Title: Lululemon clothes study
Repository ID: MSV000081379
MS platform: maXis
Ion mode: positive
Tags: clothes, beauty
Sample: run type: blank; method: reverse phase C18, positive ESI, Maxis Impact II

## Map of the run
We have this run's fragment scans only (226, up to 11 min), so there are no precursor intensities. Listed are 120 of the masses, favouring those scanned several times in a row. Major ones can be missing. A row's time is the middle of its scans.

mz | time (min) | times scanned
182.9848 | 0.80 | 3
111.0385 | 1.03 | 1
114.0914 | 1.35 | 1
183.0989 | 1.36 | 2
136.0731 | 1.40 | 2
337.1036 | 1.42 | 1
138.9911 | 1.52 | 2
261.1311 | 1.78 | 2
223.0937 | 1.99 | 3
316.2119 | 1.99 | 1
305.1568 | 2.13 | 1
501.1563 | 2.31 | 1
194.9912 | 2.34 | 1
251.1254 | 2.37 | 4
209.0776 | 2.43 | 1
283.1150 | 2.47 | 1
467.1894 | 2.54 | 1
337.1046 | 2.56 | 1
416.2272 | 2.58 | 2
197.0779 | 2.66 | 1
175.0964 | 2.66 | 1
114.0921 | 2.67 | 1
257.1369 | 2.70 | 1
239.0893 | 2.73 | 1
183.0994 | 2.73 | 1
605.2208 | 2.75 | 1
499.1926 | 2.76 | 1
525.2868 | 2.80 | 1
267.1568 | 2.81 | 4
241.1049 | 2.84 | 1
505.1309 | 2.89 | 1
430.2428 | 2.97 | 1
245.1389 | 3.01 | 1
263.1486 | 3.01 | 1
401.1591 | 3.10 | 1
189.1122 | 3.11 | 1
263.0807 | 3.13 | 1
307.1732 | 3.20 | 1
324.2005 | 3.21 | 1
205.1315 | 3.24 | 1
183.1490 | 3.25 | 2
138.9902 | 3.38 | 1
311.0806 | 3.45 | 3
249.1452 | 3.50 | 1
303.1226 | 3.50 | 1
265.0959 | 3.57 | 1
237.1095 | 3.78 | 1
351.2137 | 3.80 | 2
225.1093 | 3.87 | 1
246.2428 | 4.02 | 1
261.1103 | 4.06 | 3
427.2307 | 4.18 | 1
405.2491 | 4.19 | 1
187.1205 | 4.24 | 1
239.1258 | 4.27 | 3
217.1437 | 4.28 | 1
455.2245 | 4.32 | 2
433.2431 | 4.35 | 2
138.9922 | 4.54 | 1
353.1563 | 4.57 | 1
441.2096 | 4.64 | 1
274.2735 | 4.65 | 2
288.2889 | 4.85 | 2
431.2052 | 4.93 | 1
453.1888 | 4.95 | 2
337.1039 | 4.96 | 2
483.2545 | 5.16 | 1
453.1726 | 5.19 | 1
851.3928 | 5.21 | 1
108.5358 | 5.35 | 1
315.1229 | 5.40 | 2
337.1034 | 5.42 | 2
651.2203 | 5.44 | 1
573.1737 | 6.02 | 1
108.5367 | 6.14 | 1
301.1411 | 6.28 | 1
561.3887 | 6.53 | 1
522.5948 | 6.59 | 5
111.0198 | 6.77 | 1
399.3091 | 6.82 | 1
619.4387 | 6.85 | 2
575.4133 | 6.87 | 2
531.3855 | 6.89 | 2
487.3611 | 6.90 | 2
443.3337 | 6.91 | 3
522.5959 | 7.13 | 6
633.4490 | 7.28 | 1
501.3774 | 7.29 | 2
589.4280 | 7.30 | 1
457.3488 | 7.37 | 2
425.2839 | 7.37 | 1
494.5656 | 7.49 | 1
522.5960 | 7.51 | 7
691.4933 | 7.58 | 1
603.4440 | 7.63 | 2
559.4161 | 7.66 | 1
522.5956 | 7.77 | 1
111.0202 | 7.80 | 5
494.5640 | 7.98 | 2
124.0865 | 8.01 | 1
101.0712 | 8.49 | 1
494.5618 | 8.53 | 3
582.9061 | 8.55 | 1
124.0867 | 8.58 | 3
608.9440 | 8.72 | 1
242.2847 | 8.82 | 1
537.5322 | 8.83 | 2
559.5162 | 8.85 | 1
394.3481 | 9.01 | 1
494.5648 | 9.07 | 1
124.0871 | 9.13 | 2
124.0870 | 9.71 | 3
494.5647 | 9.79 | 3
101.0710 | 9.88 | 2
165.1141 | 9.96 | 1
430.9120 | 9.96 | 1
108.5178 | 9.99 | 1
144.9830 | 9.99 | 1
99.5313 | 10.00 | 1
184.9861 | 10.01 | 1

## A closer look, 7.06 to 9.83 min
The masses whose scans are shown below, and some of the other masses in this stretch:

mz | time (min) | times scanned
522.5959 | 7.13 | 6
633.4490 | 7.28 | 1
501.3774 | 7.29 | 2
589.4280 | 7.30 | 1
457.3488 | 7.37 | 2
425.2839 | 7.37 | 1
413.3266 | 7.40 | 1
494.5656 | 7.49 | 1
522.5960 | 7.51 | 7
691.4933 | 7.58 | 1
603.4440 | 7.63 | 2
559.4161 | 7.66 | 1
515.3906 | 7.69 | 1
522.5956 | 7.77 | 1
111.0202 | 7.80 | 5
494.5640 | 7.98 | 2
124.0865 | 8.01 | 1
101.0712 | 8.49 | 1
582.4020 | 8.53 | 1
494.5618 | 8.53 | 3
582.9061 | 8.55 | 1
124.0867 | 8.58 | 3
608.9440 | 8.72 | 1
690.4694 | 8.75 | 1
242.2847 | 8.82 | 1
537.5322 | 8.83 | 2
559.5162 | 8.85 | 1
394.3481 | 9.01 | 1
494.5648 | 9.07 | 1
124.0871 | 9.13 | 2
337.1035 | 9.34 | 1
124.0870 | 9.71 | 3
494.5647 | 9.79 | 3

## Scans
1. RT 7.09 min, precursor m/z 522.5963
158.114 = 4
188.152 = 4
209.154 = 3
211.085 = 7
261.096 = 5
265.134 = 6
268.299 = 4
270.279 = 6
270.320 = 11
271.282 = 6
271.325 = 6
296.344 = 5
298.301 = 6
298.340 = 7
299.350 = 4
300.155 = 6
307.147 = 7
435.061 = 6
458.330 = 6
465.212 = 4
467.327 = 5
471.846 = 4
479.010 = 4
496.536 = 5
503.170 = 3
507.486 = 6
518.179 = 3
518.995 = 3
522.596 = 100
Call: Ion formula probably C36H76N+.

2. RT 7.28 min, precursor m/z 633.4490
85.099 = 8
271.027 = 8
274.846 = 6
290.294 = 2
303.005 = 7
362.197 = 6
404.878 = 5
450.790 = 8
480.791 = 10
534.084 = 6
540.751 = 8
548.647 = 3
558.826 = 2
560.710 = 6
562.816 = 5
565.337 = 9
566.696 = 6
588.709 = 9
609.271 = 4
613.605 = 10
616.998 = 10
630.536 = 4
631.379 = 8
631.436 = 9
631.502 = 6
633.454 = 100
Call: Ion formula probably C32H66NaO10+. Another ion of the same compound would help confirm this.

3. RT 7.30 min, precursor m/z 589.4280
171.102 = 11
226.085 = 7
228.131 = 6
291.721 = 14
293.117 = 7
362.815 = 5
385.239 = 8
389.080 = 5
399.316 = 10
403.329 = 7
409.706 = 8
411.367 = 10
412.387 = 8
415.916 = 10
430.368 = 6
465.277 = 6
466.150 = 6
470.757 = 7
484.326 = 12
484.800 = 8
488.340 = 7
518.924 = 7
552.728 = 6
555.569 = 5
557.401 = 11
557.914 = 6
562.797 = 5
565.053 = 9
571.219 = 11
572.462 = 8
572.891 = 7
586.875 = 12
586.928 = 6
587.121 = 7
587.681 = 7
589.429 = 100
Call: Ion formula probably C30H62NaO9+. Another ion of the same compound would help confirm this.

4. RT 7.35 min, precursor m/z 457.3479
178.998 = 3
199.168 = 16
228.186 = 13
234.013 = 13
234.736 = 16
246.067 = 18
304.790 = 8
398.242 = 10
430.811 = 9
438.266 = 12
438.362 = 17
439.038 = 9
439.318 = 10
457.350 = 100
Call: Ion formula probably C24H50NaO6+. Another ion of the same compound would help confirm this.

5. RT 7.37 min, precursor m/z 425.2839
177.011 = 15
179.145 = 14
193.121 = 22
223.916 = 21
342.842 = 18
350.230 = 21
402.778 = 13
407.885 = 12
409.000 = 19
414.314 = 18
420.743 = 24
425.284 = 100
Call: The ion is C22H42NaO6+. Another ion of the same compound would help confirm this. Some main peaks are unassigned, so the spectrum may be mixed.

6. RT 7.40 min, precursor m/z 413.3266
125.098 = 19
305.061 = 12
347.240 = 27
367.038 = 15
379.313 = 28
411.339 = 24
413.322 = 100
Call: The ion is C22H46NaO5+. Another ion of the same compound would help confirm this.

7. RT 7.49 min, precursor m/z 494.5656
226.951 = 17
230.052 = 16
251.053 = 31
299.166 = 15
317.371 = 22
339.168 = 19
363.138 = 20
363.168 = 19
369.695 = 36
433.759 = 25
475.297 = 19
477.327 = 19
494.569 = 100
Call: Ion formula probably C34H72N+. This scan alone may not settle the call. Some main peaks are unassigned, so the spectrum may be mixed.

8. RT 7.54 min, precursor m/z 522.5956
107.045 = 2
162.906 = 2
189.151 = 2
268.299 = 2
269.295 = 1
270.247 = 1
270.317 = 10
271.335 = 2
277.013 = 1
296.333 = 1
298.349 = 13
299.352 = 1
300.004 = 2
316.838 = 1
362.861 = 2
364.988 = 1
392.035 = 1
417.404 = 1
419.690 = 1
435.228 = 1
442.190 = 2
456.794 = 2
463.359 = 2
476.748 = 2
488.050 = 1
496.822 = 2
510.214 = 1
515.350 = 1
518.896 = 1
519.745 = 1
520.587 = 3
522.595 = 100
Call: Ion formula probably C36H76N+.

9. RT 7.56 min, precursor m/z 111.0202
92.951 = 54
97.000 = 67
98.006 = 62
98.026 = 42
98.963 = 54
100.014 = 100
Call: Ion formula probably C2H8O3P+. This scan alone may not settle the call. Some main peaks are unassigned, so the spectrum may be mixed.

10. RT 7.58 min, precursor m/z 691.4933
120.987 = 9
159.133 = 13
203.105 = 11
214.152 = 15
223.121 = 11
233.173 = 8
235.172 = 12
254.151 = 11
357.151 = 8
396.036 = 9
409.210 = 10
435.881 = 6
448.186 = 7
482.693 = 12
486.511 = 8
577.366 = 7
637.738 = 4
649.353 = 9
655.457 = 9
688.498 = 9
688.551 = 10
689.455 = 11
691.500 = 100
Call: Ion formula probably C35H72NaO11+. Another ion of the same compound would help confirm this.

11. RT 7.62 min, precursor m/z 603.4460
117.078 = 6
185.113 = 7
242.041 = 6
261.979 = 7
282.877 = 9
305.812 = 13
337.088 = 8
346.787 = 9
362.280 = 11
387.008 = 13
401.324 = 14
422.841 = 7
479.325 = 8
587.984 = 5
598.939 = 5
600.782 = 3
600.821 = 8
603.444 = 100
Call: The ion is C31H64NaO9+. Another ion of the same compound would help confirm this.

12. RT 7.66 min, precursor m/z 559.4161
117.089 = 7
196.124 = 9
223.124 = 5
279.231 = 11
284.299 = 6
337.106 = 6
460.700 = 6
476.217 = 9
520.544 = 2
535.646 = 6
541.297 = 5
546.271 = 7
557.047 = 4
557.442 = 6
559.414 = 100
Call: The ion is C29H60NaO8+. Another ion of the same compound would help confirm this.

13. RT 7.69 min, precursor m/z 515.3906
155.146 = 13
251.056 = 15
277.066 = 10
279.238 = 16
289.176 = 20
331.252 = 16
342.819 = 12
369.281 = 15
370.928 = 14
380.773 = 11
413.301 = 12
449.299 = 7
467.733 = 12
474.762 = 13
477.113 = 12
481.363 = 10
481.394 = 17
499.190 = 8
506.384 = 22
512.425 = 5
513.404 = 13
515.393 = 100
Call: The ion is C27H56NaO7+. Another ion of the same compound would help confirm this.

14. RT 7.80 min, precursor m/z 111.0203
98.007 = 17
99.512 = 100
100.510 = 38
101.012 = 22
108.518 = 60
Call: The ion is C2H8O3P+. This scan alone may not settle the call. Some main peaks are unassigned, so the spectrum may be mixed.

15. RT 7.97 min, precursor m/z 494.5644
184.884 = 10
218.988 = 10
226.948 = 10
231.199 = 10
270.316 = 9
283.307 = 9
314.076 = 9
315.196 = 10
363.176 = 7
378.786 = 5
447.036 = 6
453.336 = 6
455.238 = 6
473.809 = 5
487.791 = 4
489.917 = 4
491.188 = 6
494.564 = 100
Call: Ion formula probably C34H72N+. This scan alone may not settle the call.

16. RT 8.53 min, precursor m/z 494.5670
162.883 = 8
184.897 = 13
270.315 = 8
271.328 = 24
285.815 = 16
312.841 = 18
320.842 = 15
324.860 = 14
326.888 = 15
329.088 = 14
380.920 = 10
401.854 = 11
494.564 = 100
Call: Ion formula probably C34H72N+. This scan alone may not settle the call. Some main peaks are unassigned, so the spectrum may be mixed.

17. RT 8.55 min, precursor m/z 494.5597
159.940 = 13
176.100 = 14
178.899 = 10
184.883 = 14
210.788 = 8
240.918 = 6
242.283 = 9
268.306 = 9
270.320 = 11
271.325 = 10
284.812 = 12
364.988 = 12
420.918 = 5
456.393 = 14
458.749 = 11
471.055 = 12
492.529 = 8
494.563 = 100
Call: Ion formula probably C34H72N+. This scan alone may not settle the call. Some main peaks are unassigned, so the spectrum may be mixed.

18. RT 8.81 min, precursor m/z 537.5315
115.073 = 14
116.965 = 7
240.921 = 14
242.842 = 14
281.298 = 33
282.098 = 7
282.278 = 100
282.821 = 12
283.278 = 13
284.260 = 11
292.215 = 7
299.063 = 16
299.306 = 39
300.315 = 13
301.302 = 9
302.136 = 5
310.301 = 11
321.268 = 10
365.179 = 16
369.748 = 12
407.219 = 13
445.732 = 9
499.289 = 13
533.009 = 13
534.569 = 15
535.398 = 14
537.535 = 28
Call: Ion formula probably C34H69N2O2+. (p = 0.58).
Peaks:
- 281.298 C18H37N2+
- 282.278 C18H36NO+
- 284.260 C17H34NO2+
- 299.306 C18H39N2O+
- 537.535 C34H69N2O2+ (precursor)
Chance of each structure for C34H68N2O2 [M+H]+:
- N-[2-(hexadecanoylamino)ethyl]hexadecanamide, CCCCCCCCCCCCCCCC(=O)NCCNC(=O)CCCCCCCCCCCCCCC: 0.38
- something else: 0.62

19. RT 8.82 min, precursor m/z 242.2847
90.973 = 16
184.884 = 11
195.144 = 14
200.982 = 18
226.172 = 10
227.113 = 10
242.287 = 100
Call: Ion formula probably C16H36N+.

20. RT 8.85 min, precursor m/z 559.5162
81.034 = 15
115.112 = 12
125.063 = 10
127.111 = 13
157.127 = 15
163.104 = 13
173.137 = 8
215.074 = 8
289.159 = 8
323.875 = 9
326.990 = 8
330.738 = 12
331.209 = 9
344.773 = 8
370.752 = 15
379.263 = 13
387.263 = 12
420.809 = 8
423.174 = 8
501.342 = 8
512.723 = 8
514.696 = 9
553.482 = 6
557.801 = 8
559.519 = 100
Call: Ion formula probably C34H68N2NaO2+. Another ion of the same compound would help confirm this.

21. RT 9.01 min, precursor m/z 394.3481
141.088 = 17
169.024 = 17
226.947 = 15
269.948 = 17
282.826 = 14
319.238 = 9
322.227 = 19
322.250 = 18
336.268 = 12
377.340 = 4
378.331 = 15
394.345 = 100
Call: Ion formula probably C28H44N+. This scan alone may not settle the call.

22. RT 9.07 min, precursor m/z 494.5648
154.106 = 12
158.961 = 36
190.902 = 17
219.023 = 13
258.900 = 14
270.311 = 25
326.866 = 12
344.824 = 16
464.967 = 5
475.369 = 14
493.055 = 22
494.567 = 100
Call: Ion formula probably C34H72N+. This scan alone may not settle the call.

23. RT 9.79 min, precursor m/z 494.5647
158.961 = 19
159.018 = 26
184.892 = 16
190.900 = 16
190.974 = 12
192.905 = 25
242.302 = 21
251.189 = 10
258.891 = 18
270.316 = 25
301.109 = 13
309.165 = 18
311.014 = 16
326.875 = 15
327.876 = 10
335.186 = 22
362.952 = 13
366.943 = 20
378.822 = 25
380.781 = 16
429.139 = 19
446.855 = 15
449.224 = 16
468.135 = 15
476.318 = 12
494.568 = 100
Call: Ion formula probably C34H72N+. This scan alone may not settle the call. Some main peaks are unassigned, so the spectrum may be mixed.

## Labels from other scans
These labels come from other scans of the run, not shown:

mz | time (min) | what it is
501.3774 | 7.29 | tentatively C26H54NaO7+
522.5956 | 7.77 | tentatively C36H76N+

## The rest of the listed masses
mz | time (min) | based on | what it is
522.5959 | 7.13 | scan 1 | tentatively C36H76N+
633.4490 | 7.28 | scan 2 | tentatively C32H66NaO10+
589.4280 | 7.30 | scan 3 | tentatively C30H62NaO9+
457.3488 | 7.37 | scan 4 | tentatively C24H50NaO6+
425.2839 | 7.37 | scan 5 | probably C22H42NaO6+ (the spectrum may be mixed)
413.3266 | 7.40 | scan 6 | probably C22H46NaO5+
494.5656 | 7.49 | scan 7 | tentatively C34H72N+ (the spectrum may be mixed)
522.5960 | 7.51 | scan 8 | tentatively C36H76N+
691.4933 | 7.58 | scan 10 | tentatively C35H72NaO11+
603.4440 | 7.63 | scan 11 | probably C31H64NaO9+
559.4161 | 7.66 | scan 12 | probably C29H60NaO8+
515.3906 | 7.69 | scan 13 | probably C27H56NaO7+
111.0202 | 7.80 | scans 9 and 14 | tentatively C2H8O3P+ (the spectrum may be mixed)
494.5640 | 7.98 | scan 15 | tentatively C34H72N+
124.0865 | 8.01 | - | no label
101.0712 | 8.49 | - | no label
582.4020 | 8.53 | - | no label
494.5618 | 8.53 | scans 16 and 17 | tentatively C34H72N+ (the spectrum may be mixed)
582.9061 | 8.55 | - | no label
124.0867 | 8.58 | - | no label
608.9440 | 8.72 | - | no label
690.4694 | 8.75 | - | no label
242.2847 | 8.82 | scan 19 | tentatively C16H36N+
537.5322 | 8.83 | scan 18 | tentatively C34H69N2O2+
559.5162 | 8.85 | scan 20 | tentatively C34H68N2NaO2+
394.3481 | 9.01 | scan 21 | tentatively C28H44N+
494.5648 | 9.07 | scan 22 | tentatively C34H72N+
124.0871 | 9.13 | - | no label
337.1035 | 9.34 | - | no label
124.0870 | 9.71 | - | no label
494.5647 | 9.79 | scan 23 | tentatively C34H72N+ (the spectrum may be mixed)